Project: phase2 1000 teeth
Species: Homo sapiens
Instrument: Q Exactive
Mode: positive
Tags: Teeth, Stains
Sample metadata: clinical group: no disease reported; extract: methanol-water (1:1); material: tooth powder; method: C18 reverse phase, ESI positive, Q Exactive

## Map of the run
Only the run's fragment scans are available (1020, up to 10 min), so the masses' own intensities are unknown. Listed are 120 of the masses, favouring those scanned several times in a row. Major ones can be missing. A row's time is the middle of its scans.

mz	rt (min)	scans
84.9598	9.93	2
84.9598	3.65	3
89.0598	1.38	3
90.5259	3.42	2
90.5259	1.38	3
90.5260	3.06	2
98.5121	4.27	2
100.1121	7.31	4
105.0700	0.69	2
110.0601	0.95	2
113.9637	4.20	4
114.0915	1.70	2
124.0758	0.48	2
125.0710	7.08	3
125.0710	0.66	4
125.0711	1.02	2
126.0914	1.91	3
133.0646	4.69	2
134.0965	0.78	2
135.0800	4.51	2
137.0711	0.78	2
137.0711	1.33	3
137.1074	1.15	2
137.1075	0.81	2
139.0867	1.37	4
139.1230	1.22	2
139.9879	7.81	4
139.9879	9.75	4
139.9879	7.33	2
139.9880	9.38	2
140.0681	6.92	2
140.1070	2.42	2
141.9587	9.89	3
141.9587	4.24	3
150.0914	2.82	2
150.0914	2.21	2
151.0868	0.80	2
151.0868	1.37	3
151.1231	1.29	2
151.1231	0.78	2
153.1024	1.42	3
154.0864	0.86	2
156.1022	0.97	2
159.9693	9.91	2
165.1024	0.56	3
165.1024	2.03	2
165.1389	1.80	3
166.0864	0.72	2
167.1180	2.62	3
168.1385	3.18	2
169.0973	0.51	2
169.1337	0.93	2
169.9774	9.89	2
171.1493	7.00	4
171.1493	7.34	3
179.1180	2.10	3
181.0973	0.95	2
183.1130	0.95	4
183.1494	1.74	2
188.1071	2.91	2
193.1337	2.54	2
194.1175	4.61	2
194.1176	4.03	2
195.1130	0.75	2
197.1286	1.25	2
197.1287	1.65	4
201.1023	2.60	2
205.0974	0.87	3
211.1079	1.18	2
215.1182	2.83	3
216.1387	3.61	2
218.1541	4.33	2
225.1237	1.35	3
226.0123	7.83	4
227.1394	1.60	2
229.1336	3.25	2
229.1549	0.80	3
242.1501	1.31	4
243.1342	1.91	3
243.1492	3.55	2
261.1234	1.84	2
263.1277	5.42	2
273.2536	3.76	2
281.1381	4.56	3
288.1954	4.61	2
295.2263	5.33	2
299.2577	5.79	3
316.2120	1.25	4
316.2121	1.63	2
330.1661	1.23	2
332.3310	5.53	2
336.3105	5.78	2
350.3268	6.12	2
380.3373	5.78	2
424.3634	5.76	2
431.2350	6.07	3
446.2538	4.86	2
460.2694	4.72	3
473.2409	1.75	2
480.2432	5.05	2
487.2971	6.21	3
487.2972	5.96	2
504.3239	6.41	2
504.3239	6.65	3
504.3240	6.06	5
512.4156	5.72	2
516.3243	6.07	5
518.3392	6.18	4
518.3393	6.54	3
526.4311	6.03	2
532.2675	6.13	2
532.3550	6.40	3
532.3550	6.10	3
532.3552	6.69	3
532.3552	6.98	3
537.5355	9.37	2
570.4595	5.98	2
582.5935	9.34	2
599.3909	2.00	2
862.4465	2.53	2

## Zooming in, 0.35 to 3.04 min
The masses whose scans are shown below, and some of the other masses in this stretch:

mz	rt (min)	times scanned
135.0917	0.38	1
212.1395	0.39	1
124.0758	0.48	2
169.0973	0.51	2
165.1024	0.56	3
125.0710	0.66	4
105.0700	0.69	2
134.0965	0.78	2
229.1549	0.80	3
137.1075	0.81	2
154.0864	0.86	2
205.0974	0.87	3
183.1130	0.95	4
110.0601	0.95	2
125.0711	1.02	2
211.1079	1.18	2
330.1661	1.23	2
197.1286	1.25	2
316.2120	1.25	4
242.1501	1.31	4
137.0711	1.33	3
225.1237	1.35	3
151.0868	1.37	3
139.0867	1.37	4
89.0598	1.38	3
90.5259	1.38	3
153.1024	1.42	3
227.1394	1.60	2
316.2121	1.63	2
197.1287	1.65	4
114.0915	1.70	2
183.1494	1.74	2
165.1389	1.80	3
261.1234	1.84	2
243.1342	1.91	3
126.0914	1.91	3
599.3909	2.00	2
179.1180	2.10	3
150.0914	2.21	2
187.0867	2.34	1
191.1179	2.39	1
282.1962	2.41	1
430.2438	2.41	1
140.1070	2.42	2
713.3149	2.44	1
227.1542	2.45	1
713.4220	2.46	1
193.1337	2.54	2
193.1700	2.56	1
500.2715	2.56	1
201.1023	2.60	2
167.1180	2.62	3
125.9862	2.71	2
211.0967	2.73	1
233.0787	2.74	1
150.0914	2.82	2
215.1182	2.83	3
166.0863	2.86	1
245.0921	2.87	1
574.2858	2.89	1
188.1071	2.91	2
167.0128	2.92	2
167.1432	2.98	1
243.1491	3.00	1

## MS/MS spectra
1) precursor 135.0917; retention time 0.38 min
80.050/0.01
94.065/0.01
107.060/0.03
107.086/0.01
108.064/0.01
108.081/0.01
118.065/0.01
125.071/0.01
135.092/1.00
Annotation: Composition C8H11N2+; not identified further. Confidence 1.00.
Fragment ions: 135.092 C8H11N2+ precursor; 118.065 C8H8N+ (NH3 lost); 108.081 C7H10N+ (HCN lost); 107.060 C6H7N2+ (C2H4 lost); 94.065 C6H8N+ (C2H3N lost); 80.050 C5H6N+ (C3H5N lost)

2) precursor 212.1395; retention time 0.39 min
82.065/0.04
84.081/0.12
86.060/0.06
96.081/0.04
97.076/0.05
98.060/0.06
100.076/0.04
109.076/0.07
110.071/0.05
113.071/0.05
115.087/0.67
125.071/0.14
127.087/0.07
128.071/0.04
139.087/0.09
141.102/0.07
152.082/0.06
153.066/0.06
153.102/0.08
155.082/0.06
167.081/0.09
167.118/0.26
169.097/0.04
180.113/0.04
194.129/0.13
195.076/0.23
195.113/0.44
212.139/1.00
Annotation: Composition C10H18N3O2+; not identified further. Confidence 0.99.
Fragment ions: 212.139 C10H18N3O2+ precursor; 195.113 C10H15N2O2+ (NH3 lost); 194.129 C10H16N3O+ (H2O lost); 180.113 C9H14N3O+ (CH4O lost); 169.097 C8H13N2O2+ (C2H5N lost); 167.118 C9H15N2O+ (CH3NO lost); 167.081 C8H11N2O2+ (C2H7N lost); 155.082 C7H11N2O2+ (C3H7N lost); 153.102 C8H13N2O+ (C2H5NO lost); 153.066 C7H9N2O2+ (C3H9N lost); 152.082 C7H10N3O+ (C3H8O lost); 141.102 C7H13N2O+ (C3H5NO lost); 139.087 C7H11N2O+ (C3H7NO lost); 128.071 C6H10NO2+ (C4H8N2 lost); 127.087 C6H11N2O+ (C4H7NO lost); 125.071 C6H9N2O+ (C4H9NO lost); 115.087 C5H11N2O+ (C5H7NO lost); 113.071 C5H9N2O+ (C5H9NO lost); 110.071 C5H8N3+ (C5H10O2 lost); 109.076 C6H9N2+ (C4H9NO2 lost); 100.076 C5H10NO+ (C5H8N2O lost); 98.060 C5H8NO+ (C5H10N2O lost); 97.076 C5H9N2+ (C5H9NO2 lost); 96.081 C6H10N+ (C4H8N2O2 lost); 86.060 C4H8NO+ (C6H10N2O lost); 84.081 C5H10N+ (C5H8N2O2 lost); 82.065 C5H8N+ (C5H10N2O2 lost)

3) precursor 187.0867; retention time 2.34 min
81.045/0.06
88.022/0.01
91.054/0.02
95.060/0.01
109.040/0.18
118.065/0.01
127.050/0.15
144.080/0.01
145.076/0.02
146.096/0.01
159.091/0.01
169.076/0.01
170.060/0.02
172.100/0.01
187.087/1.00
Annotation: C11H11N2O+; most likely C11H10N2O as [M+H]+. No structure assigned. Confidence 0.84.
Fragment ions: 187.087 C11H11N2O+ precursor; 170.060 C11H8NO+ (NH3 lost); 159.091 C10H11N2+ (CO lost); 145.076 C9H9N2+ (C2H2O lost); 144.080 C10H10N+ (HNCO lost); 109.040 C5H5N2O+ (C6H6 lost); 95.060 C5H7N2+ (C6H4O lost); 91.054 C7H7+ (C4H4N2O lost); 81.045 C4H5N2+ (C7H6O lost)

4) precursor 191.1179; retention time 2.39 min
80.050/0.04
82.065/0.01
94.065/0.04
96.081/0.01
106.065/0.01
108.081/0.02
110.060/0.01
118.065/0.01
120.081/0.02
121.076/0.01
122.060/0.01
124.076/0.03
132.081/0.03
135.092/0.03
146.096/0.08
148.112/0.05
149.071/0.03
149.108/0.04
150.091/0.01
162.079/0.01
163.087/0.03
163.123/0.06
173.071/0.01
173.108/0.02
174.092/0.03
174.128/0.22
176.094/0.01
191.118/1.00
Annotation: Best ion formula, uncertain: C11H15N2O+. Confidence 0.89.
Fragment ions: 191.118 C11H15N2O+ precursor; 174.092 C11H12NO+ (NH3 lost); 173.108 C11H13N2+ (H2O lost); 163.123 C10H15N2+ (CO lost); 163.087 C9H11N2O+ (C2H4 lost); 150.091 C9H12NO+ (C2H3N lost); 149.108 C9H13N2+ (C2H2O lost); 149.071 C8H9N2O+ (C3H6 lost); 148.112 C10H14N+ (HNCO lost); 146.096 C10H12N+ (CH3NO lost); 135.092 C8H11N2+ (C3H4O lost); 132.081 C9H10N+ (C2H5NO lost); 124.076 C7H10NO+ (C4H5N lost); 122.060 C7H8NO+ (C4H7N lost); 121.076 C7H9N2+ (C4H6O lost); 120.081 C8H10N+ (C3H5NO lost); 118.065 C8H8N+ (C3H7NO lost); 110.060 C6H8NO+ (C5H7N lost); 108.081 C7H10N+ (C4H5NO lost); 106.065 C7H8N+ (C4H7NO lost); 96.081 C6H10N+ (C5H5NO lost); 94.065 C6H8N+ (C5H7NO lost); 82.065 C5H8N+ (C6H7NO lost); 80.050 C5H6N+ (C6H9NO lost)

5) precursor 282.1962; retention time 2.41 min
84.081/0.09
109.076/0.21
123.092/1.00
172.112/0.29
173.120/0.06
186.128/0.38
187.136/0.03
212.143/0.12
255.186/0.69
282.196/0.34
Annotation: Composition C18H24N3+; not identified further. Confidence 0.96.
Fragment ions: 282.196 C18H24N3+ precursor; 255.186 C17H23N2+ (HCN lost); 212.143 C15H18N+ (C3H6N2 lost); 186.128 C13H16N+ (C5H8N2 lost); 172.112 C12H14N+ (C6H10N2 lost); 123.092 C7H11N2+ (C11H13N lost); 109.076 C6H9N2+ (C12H15N lost); 84.081 C5H10N+ (C13H14N2 lost)

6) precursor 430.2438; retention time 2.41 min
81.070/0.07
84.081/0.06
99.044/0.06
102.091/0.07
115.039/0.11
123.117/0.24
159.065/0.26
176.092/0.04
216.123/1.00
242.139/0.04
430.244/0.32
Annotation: Likely COC(=O)CCC(=O)OCCN1C(C)(C)CC(OC(=O)CCC(=O)OC)CC1(C)C (C21H35NO8, [M+H]+). Confidence 0.78. Class: Carboxylic acids and derivatives.
Candidates for C21H35NO8 [M+H]+, with the chance of each: COC(=O)CCC(=O)OCCN1C(C)(C)CC(OC(=O)CCC(=O)OC)CC1(C)C (78%); other (22%)
Fragment ions: 430.244 C21H36NO8+ precursor; 216.123 C10H18NO4+; 176.092 C7H14NO4+; 159.065 C7H11O4+; 123.117 C9H15+; 115.039 C5H7O3+; 102.091 C5H12NO+; 99.044 C5H7O2+; 84.081 C5H10N+ tetrahydropyridinium (piperidine type); 81.070 C6H9+

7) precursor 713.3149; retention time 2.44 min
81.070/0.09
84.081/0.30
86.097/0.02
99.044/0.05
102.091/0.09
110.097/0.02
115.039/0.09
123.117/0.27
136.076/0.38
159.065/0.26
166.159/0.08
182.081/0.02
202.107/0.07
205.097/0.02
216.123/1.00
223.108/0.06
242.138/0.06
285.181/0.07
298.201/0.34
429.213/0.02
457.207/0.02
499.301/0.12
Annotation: C34H45N6O11+; most likely C34H44N6O11 as [M+H]+. No structure assigned. Confidence 0.90.
Candidates for C34H44N6O11 [M+H]+, with the chance of each: CC(C)CC(NC(=O)C1CCC(=O)N1)C(=O)NC(CO)C(=O)NC(Cc1ccc(O)cc1)C(=O)NCC(=O)NC(Cc1ccc(O)cc1)C(=O)O (in silico) (14%); CCC(C)C(NC(=O)C1CCC(=O)N1)C(=O)NC(CO)C(=O)NC(Cc1ccc(O)cc1)C(=O)NCC(=O)NC(Cc1ccc(O)cc1)C(=O)O (in silico) (4%); other (82%)
Fragment ions: 298.201 C16H28NO4+; 285.181 C14H25N2O4+; 242.138 C12H20NO4+; 223.108 C11H15N2O3+; 216.123 C10H18NO4+; 202.107 C9H16NO4+; 166.159 C11H20N+; 159.065 C7H11O4+; 136.076 C8H10NO+; 123.117 C9H15+; 115.039 C5H7O3+; 102.091 C5H12NO+; 99.044 C5H7O2+; 84.081 C5H10N+; 81.070 C6H9+

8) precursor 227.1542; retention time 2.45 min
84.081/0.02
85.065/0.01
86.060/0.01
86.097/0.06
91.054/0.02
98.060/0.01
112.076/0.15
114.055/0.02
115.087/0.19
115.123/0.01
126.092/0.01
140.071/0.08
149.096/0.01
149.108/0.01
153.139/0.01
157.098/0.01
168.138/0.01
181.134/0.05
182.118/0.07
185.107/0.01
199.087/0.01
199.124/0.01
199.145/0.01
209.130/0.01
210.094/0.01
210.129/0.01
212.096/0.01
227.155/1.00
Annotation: Fragments with one fitting formula: 153.139 C9H17N2+, 149.108 C9H13N2+, 91.054 C7H7+. Formula: undetermined. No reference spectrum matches.

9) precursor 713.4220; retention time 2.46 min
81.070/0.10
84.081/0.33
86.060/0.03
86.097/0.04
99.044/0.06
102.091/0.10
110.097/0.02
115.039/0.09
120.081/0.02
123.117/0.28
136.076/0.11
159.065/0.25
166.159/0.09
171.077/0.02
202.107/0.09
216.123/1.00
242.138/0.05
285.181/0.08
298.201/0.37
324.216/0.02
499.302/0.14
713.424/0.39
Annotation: Best ion formula, uncertain: C36H61N2O12+. Confidence 0.67.
Fragment ions: 713.424 C36H61N2O12+ precursor; 499.302 C25H43N2O8+; 298.201 C16H28NO4+; 285.181 C14H25N2O4+; 242.138 C12H20NO4+; 216.123 C10H18NO4+; 202.107 C9H16NO4+; 166.159 C11H20N+; 159.065 C7H11O4+; 136.076 C8H10NO+; 123.117 C9H15+; 115.039 C5H7O3+; 102.091 C5H12NO+; 99.044 C5H7O2+; 84.081 C5H10N+; 81.070 C6H9+

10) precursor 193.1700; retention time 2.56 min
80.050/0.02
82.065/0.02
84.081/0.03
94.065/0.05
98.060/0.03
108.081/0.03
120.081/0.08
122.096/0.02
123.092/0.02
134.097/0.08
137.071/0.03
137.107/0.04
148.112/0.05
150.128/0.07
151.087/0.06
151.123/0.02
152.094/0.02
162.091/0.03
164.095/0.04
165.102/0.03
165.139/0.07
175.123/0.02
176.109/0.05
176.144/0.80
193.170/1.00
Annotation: C12H21N2+; most likely C12H20N2 as [M+H]+. No structure assigned. Confidence 0.86.
Fragment ions: 193.170 C12H21N2+ precursor; 176.144 C12H18N+ (NH3 lost); 165.139 C10H17N2+ (C2H4 lost); 150.128 C10H16N+ (C2H5N lost); 148.112 C10H14N+ (C2H7N lost); 137.107 C8H13N2+ (C4H8 lost); 134.097 C9H12N+ (C3H9N lost); 120.081 C8H10N+ (C4H11N lost); 94.065 C6H8N+ (C6H13N lost)

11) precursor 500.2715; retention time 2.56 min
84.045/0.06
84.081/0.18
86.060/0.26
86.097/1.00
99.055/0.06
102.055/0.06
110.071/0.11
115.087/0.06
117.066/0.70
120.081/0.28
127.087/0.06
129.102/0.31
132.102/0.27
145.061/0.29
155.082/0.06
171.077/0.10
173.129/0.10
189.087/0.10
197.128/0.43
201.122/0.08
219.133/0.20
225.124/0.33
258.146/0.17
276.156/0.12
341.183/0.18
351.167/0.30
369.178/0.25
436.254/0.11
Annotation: Best ion formula, uncertain: C22H38N5O8+. Confidence 0.67.
Fragment ions: 369.178 C16H25N4O6+ (C6H13NO2 lost); 351.167 C16H23N4O5+ (C6H15NO3 lost); 341.183 C15H25N4O5+ (C7H13NO3 lost); 276.156 C11H22N3O5+; 258.146 C11H20N3O4+; 225.124 C11H17N2O3+; 219.133 C9H19N2O4+; 197.128 C10H17N2O2+; 189.087 C7H13N2O4+; 173.129 C8H17N2O2+; 171.077 C7H11N2O3+; 155.082 C7H11N2O2+; 145.061 C5H9N2O3+; 132.102 C6H14NO2+; 129.102 C6H13N2O+; 127.087 C6H11N2O+; 120.081 C8H10N+; 117.066 C4H9N2O2+; 115.087 C5H11N2O+; 110.071 C5H8N3+; 102.055 C4H8NO2+; 99.055 C4H7N2O+; 86.097 C5H12N+; 86.060 C4H8NO+; 84.081 C5H10N+; 84.045 C4H6NO+

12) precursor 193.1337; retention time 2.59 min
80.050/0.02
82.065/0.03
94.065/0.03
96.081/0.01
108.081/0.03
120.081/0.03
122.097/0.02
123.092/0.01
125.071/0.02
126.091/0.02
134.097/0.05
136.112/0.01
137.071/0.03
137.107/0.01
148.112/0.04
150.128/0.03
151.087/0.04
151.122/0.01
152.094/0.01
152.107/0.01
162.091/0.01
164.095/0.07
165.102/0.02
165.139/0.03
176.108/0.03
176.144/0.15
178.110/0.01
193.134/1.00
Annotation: C11H17N2O+; most likely C11H16N2O as [M+H]+. No structure assigned. Confidence 0.81.
Fragment ions: 193.134 C11H17N2O+ precursor; 176.108 C11H14NO+ (NH3 lost); 165.139 C10H17N2+ (CO lost); 165.102 C9H13N2O+ (C2H4 lost); 164.095 C9H12N2O+•; 162.091 C10H12NO+ (CH5N lost); 152.107 C9H14NO+ (C2H3N lost); 151.122 C9H15N2+ (C2H2O lost); 151.087 C8H11N2O+ (C3H6 lost); 150.128 C10H16N+ (HNCO lost); 148.112 C10H14N+ (CH3NO lost); 137.107 C8H13N2+ (C3H4O lost); 137.071 C7H9N2O+ (C4H8 lost); 136.112 C9H14N+ (C2H3NO lost); 134.097 C9H12N+ (C2H5NO lost); 126.091 C7H12NO+ (C4H5N lost); 125.071 C6H9N2O+ (C5H8 lost); 123.092 C7H11N2+ (C4H6O lost); 122.097 C8H12N+ (C3H5NO lost); 120.081 C8H10N+ (C3H7NO lost); 108.081 C7H10N+ (C4H7NO lost); 96.081 C6H10N+ (C5H7NO lost); 94.065 C6H8N+ (C5H9NO lost); 82.065 C5H8N+ (C6H9NO lost); 80.050 C5H6N+ (C6H11NO lost)

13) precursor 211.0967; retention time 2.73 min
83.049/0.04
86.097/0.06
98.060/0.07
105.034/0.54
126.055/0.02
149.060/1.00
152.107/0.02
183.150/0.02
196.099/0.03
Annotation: Likely 2-(2-Hydroxyethoxy)ethyl benzoate, O=C(OCCOCCO)c1ccccc1 (C11H14O4, [M+H]+). Confidence 0.75. Class: Benzene and substituted derivatives.
Candidates for C11H14O4 [M+H]+, with the chance of each: 2-(2-Hydroxyethoxy)ethyl benzoate, O=C(OCCOCCO)c1ccccc1 (75%); other (25%)
Fragment ions: 149.060 C9H9O2+ (C2H6O2 lost); 105.034 C7H5O+ benzoyl

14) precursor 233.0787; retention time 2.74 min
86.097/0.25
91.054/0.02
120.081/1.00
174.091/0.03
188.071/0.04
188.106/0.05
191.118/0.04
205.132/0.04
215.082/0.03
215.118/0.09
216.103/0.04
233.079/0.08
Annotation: Elutes with scan 13, and together they fit one molecule, C11H14O4, as [M+H]+ there and [M+Na]+ here. Going by this scan only: Fragments with one fitting formula: 86.097 C5H12N+. Formula: undetermined. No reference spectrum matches.

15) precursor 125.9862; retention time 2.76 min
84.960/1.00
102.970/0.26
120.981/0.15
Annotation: Reads as calcium adduct ion (CaC3H4NO2+). Confidence 0.65.

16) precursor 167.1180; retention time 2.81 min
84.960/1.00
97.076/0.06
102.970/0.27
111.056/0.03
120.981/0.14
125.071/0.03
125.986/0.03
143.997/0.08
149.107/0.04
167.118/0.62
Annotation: Best ion formula, uncertain: C9H15N2O+. This scan alone may not settle the call. Much of the strong signal is not assigned to this ion.

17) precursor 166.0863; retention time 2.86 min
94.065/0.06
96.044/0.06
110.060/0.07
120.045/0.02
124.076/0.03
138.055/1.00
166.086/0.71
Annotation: [M+H]+ of C9H11NO2; best candidate, uncertain: benzocaine, CCOC(=O)c1ccc(N)cc1. Confidence 0.67.
Candidates for C9H11NO2 [M+H]+, with the chance of each: benzocaine, CCOC(=O)c1ccc(N)cc1 (67%); Ethyl 3-aminobenzoate, CCOC(=O)c1cccc(N)c1 (10%); other (23%)
Fragment ions: 166.086 C9H12NO2+ precursor; 138.055 C7H8NO2+ (C2H4 lost); 110.060 C6H8NO+ (C3H4O lost); 96.044 C5H6NO+ (C4H6O lost); 94.065 C6H8N+ (C3H4O2 lost)

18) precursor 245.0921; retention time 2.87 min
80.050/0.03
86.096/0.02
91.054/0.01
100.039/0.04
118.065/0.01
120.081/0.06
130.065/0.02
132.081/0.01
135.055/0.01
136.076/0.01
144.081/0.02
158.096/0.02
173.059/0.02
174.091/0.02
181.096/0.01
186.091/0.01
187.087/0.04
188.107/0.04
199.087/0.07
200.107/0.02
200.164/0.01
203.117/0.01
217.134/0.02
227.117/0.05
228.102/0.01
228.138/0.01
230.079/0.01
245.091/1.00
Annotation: Best ion formula, uncertain: C13H13N2O3+. Confidence 0.81.
Fragment ions: 245.091 C13H13N2O3+ precursor; 199.087 C12H11N2O+ (CH2O2 lost); 187.087 C11H11N2O+ (C2H2O2 lost); 186.091 C12H12NO+ (CHNO2 lost); 174.091 C11H12NO+ (C2HNO2 lost); 158.096 C11H12N+ (C2HNO3 lost); 144.081 C10H10N+ (C3H3NO3 lost); 136.076 C8H10NO+ (C5H3NO2 lost); 135.055 C7H7N2O+ (C6H6O2 lost); 132.081 C9H10N+ (C4H3NO3 lost); 130.065 C9H8N+ (C4H5NO3 lost); 120.081 C8H10N+ (C5H3NO3 lost); 118.065 C8H8N+ (C5H5NO3 lost); 100.039 C4H6NO2+ (C9H7NO lost); 91.054 C7H7+ (C6H6N2O3 lost); 80.050 C5H6N+ (C8H7NO3 lost)

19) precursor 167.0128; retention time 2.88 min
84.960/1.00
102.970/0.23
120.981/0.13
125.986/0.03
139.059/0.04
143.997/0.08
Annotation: Reads as inorganic or metal-containing ion. Confidence 0.80.

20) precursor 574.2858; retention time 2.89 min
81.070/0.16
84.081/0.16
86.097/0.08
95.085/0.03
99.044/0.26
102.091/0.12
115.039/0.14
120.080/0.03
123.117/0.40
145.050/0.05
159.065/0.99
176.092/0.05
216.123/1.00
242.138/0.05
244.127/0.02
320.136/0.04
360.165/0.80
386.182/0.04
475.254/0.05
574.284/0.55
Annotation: Best ion formula, uncertain: C27H44NO12+. Confidence 0.78.
Fragment ions: 574.284 C27H44NO12+ precursor; 475.254 C23H39O10+ (C4H5NO2 lost); 386.182 C18H28NO8+ (C9H16O4 lost); 360.165 C16H26NO8+; 320.136 C13H22NO8+; 242.138 C12H20NO4+; 216.123 C10H18NO4+; 176.092 C7H14NO4+; 159.065 C7H11O4+; 145.050 C6H9O4+; 123.117 C9H15+; 115.039 C5H7O3+; 102.091 C5H12NO+; 99.044 C5H7O2+; 86.097 C5H12N+; 84.081 C5H10N+; 81.070 C6H9+

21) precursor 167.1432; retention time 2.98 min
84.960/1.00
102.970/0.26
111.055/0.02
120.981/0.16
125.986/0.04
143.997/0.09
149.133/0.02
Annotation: Composition C11H19O+; not identified further. This scan alone may not settle the call. Much of the strong signal is not assigned to this ion.

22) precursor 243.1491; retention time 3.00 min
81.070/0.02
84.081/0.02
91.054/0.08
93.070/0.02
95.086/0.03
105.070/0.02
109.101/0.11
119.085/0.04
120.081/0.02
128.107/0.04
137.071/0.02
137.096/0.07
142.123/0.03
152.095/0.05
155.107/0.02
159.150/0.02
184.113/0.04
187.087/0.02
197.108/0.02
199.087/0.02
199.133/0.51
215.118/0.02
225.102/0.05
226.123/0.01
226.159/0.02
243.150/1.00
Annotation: C15H19N2O+; most likely C15H18N2O as [M+H]+. No structure assigned.

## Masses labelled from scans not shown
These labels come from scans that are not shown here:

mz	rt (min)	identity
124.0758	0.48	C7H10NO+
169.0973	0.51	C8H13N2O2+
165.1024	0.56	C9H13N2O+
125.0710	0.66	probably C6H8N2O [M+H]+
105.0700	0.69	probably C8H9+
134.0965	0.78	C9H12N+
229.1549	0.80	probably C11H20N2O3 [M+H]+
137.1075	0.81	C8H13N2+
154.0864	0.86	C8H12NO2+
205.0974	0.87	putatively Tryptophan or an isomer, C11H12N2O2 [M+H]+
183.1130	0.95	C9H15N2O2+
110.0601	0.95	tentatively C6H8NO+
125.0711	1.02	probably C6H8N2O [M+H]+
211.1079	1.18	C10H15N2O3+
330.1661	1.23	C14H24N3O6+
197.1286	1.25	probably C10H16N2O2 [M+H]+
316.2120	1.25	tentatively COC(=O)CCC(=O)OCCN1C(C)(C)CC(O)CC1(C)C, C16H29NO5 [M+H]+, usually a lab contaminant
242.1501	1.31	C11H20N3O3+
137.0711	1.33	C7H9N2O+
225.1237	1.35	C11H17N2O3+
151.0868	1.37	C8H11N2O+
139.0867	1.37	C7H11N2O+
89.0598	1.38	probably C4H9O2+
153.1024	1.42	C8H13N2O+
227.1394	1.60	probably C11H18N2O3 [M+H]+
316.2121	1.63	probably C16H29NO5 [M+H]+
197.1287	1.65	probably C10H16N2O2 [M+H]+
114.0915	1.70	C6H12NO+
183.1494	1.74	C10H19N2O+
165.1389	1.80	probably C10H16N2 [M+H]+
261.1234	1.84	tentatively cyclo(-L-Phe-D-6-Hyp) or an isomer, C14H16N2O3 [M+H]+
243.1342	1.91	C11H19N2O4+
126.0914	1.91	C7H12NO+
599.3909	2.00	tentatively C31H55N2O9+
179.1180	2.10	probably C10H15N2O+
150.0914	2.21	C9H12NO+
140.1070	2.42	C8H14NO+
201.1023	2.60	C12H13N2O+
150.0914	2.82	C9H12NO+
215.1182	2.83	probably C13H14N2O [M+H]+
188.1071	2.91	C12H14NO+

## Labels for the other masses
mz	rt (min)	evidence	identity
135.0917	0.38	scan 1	C8H11N2+
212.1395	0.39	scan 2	C10H18N3O2+
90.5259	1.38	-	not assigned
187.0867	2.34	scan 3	probably C11H10N2O [M+H]+
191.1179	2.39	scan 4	tentatively C11H15N2O+
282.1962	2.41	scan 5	C18H24N3+
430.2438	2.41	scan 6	likely COC(=O)CCC(=O)OCCN1C(C)(C)CC(OC(=O)CCC(=O)OC)CC1(C)C, C21H35NO8 [M+H]+, usually a lab contaminant
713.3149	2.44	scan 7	probably C34H44N6O11 [M+H]+
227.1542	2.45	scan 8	not assigned
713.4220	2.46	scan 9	tentatively C36H61N2O12+
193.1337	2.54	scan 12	probably C11H16N2O [M+H]+
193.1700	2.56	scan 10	probably C12H20N2 [M+H]+
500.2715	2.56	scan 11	tentatively C22H38N5O8+
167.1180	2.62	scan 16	tentatively C9H15N2O+ (the spectrum may be mixed)
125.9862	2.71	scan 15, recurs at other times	probably a calcium adduct ion (perhaps background, or a peak's tail)
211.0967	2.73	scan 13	likely 2-(2-Hydroxyethoxy)ethyl benzoate, C11H14O4 [M+H]+, usually a lab contaminant
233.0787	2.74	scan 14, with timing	probably [M+Na]+ of the molecule that gives 211.0967 (likely 2-(2-Hydroxyethoxy)ethyl benzoate), usually a lab contaminant
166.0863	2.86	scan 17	tentatively benzocaine, C9H11NO2 [M+H]+
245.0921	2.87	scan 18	tentatively C13H13N2O3+
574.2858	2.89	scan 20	tentatively C27H44NO12+
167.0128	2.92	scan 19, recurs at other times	probably an inorganic or metal-containing ion (perhaps background, or a peak's tail)
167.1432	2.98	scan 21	probably C11H19O+ (the spectrum may be mixed)
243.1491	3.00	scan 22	probably C15H18N2O [M+H]+

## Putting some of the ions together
- At 2.73 min, 2 masses probably come from one molecule, likely 2-(2-Hydroxyethoxy)ethyl benzoate (C11H14O4), usually a lab contaminant: 211.0967 [M+H]+ and 233.0787 [M+Na]+.